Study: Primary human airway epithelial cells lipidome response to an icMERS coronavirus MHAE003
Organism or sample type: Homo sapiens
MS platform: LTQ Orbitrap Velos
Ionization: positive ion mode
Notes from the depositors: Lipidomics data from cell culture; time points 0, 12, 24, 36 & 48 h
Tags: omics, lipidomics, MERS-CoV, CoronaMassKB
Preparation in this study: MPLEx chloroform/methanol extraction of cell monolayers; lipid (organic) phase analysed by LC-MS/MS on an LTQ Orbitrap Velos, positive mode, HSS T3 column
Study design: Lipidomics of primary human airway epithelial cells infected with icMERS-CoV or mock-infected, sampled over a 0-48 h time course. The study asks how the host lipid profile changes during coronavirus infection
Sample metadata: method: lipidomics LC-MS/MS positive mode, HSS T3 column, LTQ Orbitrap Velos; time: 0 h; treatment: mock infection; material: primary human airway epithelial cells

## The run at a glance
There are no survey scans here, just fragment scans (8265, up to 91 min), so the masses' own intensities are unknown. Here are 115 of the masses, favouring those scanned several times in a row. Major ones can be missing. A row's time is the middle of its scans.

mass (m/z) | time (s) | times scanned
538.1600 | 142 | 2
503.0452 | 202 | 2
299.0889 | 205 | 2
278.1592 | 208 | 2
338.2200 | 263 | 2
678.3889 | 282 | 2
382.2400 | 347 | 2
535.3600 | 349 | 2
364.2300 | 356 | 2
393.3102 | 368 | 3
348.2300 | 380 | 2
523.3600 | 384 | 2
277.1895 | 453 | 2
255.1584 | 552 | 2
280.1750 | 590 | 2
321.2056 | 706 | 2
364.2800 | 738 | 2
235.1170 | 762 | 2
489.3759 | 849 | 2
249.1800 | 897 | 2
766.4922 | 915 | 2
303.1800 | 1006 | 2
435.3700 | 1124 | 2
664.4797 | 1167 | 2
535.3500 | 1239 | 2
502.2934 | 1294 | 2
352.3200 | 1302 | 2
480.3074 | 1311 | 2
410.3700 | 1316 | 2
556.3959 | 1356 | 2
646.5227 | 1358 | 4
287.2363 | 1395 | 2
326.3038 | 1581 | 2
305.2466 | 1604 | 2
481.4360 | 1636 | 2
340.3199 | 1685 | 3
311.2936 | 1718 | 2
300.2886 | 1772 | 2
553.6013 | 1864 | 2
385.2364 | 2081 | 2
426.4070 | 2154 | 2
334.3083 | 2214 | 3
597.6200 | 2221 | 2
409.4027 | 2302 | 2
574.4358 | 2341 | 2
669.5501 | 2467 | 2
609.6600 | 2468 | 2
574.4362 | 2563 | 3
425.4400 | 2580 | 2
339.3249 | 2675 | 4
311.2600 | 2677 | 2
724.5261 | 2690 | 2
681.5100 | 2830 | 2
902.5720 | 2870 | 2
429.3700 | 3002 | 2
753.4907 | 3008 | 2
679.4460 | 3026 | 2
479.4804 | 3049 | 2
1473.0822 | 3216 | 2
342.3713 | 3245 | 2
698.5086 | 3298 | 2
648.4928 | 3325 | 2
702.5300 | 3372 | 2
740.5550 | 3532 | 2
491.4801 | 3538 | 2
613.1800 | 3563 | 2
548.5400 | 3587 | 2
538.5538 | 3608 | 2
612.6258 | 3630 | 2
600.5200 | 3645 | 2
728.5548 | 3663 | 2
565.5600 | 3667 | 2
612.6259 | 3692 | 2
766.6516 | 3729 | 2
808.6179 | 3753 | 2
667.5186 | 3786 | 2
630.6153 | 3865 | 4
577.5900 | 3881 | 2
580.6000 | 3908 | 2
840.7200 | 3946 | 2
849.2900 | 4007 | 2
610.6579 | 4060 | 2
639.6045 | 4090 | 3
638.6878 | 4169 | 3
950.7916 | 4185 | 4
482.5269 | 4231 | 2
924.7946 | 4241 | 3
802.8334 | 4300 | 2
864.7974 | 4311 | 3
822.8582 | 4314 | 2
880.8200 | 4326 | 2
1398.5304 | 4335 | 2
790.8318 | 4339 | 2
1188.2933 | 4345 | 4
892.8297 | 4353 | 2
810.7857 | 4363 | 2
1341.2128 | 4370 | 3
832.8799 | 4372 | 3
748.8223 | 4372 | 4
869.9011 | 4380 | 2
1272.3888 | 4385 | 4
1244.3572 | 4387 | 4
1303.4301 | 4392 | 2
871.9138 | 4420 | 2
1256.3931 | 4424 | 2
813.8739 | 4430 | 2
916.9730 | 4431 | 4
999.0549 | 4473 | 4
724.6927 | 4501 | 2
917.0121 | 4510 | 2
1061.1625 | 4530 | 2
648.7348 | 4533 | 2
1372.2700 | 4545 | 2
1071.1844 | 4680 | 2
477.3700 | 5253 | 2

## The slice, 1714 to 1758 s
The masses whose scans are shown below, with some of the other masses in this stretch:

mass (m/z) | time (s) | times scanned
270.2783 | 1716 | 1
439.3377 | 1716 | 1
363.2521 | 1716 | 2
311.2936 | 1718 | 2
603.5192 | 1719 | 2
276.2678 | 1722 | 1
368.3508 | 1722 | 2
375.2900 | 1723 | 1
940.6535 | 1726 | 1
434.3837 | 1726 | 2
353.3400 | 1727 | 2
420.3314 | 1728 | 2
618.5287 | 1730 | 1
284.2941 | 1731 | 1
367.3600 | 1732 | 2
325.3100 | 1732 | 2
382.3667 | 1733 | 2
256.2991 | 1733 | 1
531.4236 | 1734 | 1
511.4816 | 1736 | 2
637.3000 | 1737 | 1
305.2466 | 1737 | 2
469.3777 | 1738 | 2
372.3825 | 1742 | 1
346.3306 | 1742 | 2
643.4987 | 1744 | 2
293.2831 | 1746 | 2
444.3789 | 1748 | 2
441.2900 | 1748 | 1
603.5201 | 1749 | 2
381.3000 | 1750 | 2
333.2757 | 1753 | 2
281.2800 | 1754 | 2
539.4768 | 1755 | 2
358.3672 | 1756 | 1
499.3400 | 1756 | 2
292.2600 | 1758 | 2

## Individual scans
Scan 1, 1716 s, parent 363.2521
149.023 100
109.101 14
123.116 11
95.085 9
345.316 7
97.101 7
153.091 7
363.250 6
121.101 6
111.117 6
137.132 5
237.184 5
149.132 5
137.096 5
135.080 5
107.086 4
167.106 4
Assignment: C22H35O4+; most likely C22H34O4 as [M+H]+. No structure assigned. Confidence 0.95. Class: Benzene and substituted derivatives.
Peak formulas, by exact mass: 95.085: C7H11+ | 97.101: C7H13+ | 107.086: C8H11+ | 109.101: C8H13+ | 111.117: C8H15+ | 121.101: C9H13+ | 123.116: C9H15+ | 135.080: C9H11O+ | 137.096: C9H13O+ | 137.132: C10H17+ | 149.023: C8H5O3+ | 149.132: C11H17+ | 153.091: C9H13O2+ | 167.106: C10H15O2+ | 237.184: C15H25O2+ | 363.250: C22H35O4+ precursor

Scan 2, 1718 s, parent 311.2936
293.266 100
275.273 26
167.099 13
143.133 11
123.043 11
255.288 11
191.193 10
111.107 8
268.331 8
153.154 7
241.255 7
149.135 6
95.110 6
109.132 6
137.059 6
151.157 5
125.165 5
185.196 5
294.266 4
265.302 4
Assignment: Best ion formula, uncertain: C20H39O2+. Much of the strong signal is not assigned to this ion.

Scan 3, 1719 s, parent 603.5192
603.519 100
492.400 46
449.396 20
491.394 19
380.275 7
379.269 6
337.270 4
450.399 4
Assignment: Likely inorganic or metal-containing ion. A better scan would help confirm this. Confidence 0.74.

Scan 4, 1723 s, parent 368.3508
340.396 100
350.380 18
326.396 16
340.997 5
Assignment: Best ion formula, uncertain: C23H46NO2+. A better scan would help confirm this. Much of the strong signal is not assigned to this ion.

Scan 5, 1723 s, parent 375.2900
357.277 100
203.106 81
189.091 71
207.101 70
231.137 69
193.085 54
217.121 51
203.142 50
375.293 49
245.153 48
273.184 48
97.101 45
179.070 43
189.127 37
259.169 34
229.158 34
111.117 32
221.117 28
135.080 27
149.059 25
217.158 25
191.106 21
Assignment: Best ion formula, uncertain: C24H39O3+. Confidence 0.78.
Chance of each structure for C24H38O3 [M+H]+: 20% Ginkgolic acid ii, CCCCCCC=CCCCCCCCCCc1cccc(O)c1C(=O)O | 80% something else
Peak formulas, by exact mass: 97.101: C7H13+ | 111.117: C8H15+ | 135.080: C9H11O+ | 149.059: C9H9O2+ | 179.070: C10H11O3+ | 189.091: C12H13O2+ | 189.127: C13H17O+ | 191.106: C12H15O2+ | 193.085: C11H13O3+ | 203.106: C13H15O2+ | 203.142: C14H19O+ | 207.101: C12H15O3+ | 217.121: C14H17O2+ | 217.158: C15H21O+ | 221.117: C13H17O3+ | 229.158: C16H21O+ | 231.137: C15H19O2+ | 245.153: C16H21O2+ | 259.169: C17H23O2+ | 273.184: C18H25O2+ | 357.277: C24H37O2+ (H2O lost) | 375.293: C24H39O3+ precursor

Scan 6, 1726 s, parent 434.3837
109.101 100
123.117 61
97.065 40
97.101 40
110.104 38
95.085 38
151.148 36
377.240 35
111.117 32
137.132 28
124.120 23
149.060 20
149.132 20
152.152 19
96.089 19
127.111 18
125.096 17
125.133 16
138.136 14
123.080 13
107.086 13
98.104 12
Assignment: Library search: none. No formula scored well. Small ions: 151.148 C11H19+, 149.132 C11H17+, 137.132 C10H17+, 125.133 C9H17+, 123.117 C9H15+, 123.080 C8H11O+, 111.117 C8H15+, 109.101 C8H13+, 107.086 C8H11+, 97.101 C7H13+, 95.085 C7H11+.

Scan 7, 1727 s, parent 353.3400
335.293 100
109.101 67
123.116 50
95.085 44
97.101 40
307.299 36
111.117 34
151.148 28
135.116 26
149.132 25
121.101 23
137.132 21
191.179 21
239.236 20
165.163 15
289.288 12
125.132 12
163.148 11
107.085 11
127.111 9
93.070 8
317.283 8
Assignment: C23H45O2+; most likely C23H44O2 as [M+H]+. No structure assigned. Confidence 0.89.
Peak formulas, by exact mass: 93.070: C7H9+ | 95.085: C7H11+ | 97.101: C7H13+ | 107.085: C8H11+ | 109.101: C8H13+ | 111.117: C8H15+ | 121.101: C9H13+ | 123.116: C9H15+ | 125.132: C9H17+ | 127.111: C8H15O+ | 135.116: C10H15+ | 137.132: C10H17+ | 149.132: C11H17+ | 151.148: C11H19+ | 163.148: C12H19+ | 165.163: C12H21+ | 191.179: C14H23+ | 239.236: C16H31O+ | 289.288: C21H37+ | 307.299: C21H39O+ (C2H6O lost)

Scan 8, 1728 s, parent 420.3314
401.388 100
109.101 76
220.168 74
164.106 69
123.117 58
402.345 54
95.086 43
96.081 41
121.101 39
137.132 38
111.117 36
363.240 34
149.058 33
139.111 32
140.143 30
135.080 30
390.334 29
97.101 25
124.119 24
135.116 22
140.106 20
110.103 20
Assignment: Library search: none. No formula scored well. Small ions: 140.143 C9H18N+, 137.132 C10H17+, 135.116 C10H15+, 123.117 C9H15+, 121.101 C9H13+, 111.117 C8H15+, 109.101 C8H13+, 97.101 C7H13+, 96.081 C6H10N+, 95.086 C7H11+.

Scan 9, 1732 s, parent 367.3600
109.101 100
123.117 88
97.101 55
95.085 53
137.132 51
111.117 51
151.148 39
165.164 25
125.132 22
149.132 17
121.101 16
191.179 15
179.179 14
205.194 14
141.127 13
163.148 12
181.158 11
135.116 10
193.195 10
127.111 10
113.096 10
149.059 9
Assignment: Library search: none. No formula scored well. Small ions: 165.164 C12H21+, 163.148 C12H19+, 151.148 C11H19+, 149.132 C11H17+, 137.132 C10H17+, 135.116 C10H15+, 125.132 C9H17+, 123.117 C9H15+, 121.101 C9H13+, 111.117 C8H15+, 109.101 C8H13+, 97.101 C7H13+, 95.085 C7H11+.

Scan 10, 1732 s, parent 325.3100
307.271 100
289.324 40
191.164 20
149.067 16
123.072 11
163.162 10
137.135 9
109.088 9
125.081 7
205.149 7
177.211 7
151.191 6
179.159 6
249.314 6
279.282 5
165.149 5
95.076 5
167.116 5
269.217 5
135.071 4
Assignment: The ion is C21H41O2+. A better scan would help confirm this. Much of the strong signal is not assigned to this ion.

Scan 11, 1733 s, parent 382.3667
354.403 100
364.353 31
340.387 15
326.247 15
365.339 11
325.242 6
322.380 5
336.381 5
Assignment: Best ion formula, uncertain: C24H48NO2+. Much of the strong signal is not assigned to this ion.

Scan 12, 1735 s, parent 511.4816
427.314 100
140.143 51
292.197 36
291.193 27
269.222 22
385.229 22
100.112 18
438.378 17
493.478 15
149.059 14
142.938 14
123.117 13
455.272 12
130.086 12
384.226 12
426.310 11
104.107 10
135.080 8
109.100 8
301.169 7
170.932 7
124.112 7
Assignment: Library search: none. No formula scored well. Small ions: 140.143 C9H18N+, 124.112 C8H14N+, 123.117 C9H15+, 109.100 C8H13+, 104.107 C5H14NO+, 100.112 C6H14N+.

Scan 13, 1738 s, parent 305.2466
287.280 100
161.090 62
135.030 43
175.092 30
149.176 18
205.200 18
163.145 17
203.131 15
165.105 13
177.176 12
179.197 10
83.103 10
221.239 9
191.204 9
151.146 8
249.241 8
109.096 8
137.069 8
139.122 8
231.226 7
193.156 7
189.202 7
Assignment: The ion is C20H33O2+. A better scan would help confirm this. Much of the strong signal is not assigned to this ion.

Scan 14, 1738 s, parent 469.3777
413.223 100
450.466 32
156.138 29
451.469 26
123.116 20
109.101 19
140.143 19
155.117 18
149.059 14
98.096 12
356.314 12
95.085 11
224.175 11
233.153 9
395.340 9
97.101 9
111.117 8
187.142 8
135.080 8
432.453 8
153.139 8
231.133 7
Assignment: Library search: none. No formula scored well. Small ions: 153.139 C9H17N2+, 140.143 C9H18N+, 123.116 C9H15+, 111.117 C8H15+, 109.101 C8H13+, 98.096 C6H12N+, 97.101 C7H13+, 95.085 C7H11+.

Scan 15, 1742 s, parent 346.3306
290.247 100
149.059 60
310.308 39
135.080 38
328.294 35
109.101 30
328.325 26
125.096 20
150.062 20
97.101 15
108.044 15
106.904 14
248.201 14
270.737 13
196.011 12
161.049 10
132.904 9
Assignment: Best ion formula, uncertain: C20H44NO3+. A better scan would help confirm this.

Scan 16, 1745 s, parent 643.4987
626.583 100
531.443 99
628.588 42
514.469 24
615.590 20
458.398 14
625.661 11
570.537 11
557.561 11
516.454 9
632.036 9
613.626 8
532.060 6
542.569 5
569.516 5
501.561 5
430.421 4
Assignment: Likely inorganic or metal-containing ion. Confidence 0.65.

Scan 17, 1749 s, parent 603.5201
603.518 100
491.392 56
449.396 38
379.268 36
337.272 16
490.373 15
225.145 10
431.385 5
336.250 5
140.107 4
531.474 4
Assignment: Likely inorganic or metal-containing ion. A better scan would help confirm this. Confidence 0.75.

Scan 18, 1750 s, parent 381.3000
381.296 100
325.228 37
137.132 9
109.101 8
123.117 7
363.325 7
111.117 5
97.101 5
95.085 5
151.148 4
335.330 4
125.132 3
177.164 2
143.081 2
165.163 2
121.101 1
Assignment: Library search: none. No formula scored well. Small ions: 151.148 C11H19+, 137.132 C10H17+, 125.132 C9H17+, 123.117 C9H15+, 111.117 C8H15+, 109.101 C8H13+, 97.101 C7H13+, 95.085 C7H11+.

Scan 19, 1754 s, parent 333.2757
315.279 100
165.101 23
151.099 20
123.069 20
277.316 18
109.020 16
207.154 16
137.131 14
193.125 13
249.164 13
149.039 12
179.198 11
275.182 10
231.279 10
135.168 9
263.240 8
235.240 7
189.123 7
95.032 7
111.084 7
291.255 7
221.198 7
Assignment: Best ion formula, uncertain: C20H38NaO2+. This ion alone may not settle the call. Much of the strong signal is not assigned to this ion.

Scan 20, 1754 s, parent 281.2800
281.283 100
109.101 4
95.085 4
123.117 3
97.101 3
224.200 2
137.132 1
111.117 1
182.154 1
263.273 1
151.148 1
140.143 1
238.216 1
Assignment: C19H37O+; most likely C19H36O as [M+H]+. No structure assigned. Confidence 0.73.
Peak formulas, by exact mass: 95.085: C7H11+ | 97.101: C7H13+ | 109.101: C8H13+ | 111.117: C8H15+ | 123.117: C9H15+ | 137.132: C10H17+ | 151.148: C11H19+ | 263.273: C19H35+ (H2O lost) | 281.283: C19H37O+ precursor

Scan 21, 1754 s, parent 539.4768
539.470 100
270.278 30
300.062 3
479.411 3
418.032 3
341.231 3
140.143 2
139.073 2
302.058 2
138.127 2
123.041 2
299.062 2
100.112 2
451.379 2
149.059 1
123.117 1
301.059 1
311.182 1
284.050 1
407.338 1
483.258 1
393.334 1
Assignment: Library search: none. Ranked ion formulas (unconfirmed): C32H63N2O4+ 0.32. Small ions: 140.143 C9H18N+, 138.127 C9H16N+, 100.112 C6H14N+.

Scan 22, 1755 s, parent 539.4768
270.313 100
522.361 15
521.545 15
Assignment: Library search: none. Ranked ion formulas (unconfirmed): C32H63N2O4+ 0.31.

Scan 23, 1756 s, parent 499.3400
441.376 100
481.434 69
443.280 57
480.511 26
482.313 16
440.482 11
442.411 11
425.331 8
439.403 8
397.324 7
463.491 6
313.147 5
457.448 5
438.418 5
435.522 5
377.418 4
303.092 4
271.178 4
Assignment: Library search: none. No formula scored well. Losses from the precursor: NH3 to 482.313, C4H8 to 443.280.

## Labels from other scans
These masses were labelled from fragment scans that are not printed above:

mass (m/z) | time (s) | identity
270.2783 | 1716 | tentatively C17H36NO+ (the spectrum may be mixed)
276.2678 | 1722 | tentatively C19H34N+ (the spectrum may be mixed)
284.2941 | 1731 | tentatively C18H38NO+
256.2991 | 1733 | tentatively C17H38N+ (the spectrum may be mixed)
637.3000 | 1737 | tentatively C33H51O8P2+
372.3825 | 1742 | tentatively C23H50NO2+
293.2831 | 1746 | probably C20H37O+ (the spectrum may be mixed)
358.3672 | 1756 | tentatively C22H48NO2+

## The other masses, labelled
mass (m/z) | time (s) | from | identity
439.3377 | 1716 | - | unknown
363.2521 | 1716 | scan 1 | probably C22H34O4 [M+H]+
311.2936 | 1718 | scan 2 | tentatively C20H39O2+ (the spectrum may be mixed)
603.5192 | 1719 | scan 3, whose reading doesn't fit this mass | unknown
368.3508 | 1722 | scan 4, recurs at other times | tentatively C23H46NO2+ (the spectrum may be mixed) (perhaps background, or a peak's tail)
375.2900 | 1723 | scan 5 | tentatively C24H39O3+
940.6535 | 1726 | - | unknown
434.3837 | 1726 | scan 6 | unknown
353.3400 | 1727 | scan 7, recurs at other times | probably C23H44O2 [M+H]+ (perhaps background, or a peak's tail)
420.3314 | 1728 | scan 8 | unknown
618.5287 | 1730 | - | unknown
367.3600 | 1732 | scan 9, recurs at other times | unknown (perhaps background, or a peak's tail)
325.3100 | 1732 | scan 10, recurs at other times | probably C21H41O2+ (the spectrum may be mixed) (perhaps background, or a peak's tail)
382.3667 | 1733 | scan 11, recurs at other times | tentatively C24H48NO2+ (the spectrum may be mixed) (perhaps background, or a peak's tail)
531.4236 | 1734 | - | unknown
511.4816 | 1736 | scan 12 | unknown
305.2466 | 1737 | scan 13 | probably C20H33O2+ (the spectrum may be mixed)
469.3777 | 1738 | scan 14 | unknown
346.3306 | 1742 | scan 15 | tentatively C20H44NO3+
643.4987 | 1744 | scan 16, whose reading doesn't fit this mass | unknown
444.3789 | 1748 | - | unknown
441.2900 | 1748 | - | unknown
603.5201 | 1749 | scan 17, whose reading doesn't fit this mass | unknown
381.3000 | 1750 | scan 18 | unknown
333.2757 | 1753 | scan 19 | tentatively C20H38NaO2+ (the spectrum may be mixed)
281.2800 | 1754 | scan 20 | probably C19H36O [M+H]+
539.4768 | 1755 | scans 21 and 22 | unknown
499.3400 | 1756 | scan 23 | unknown
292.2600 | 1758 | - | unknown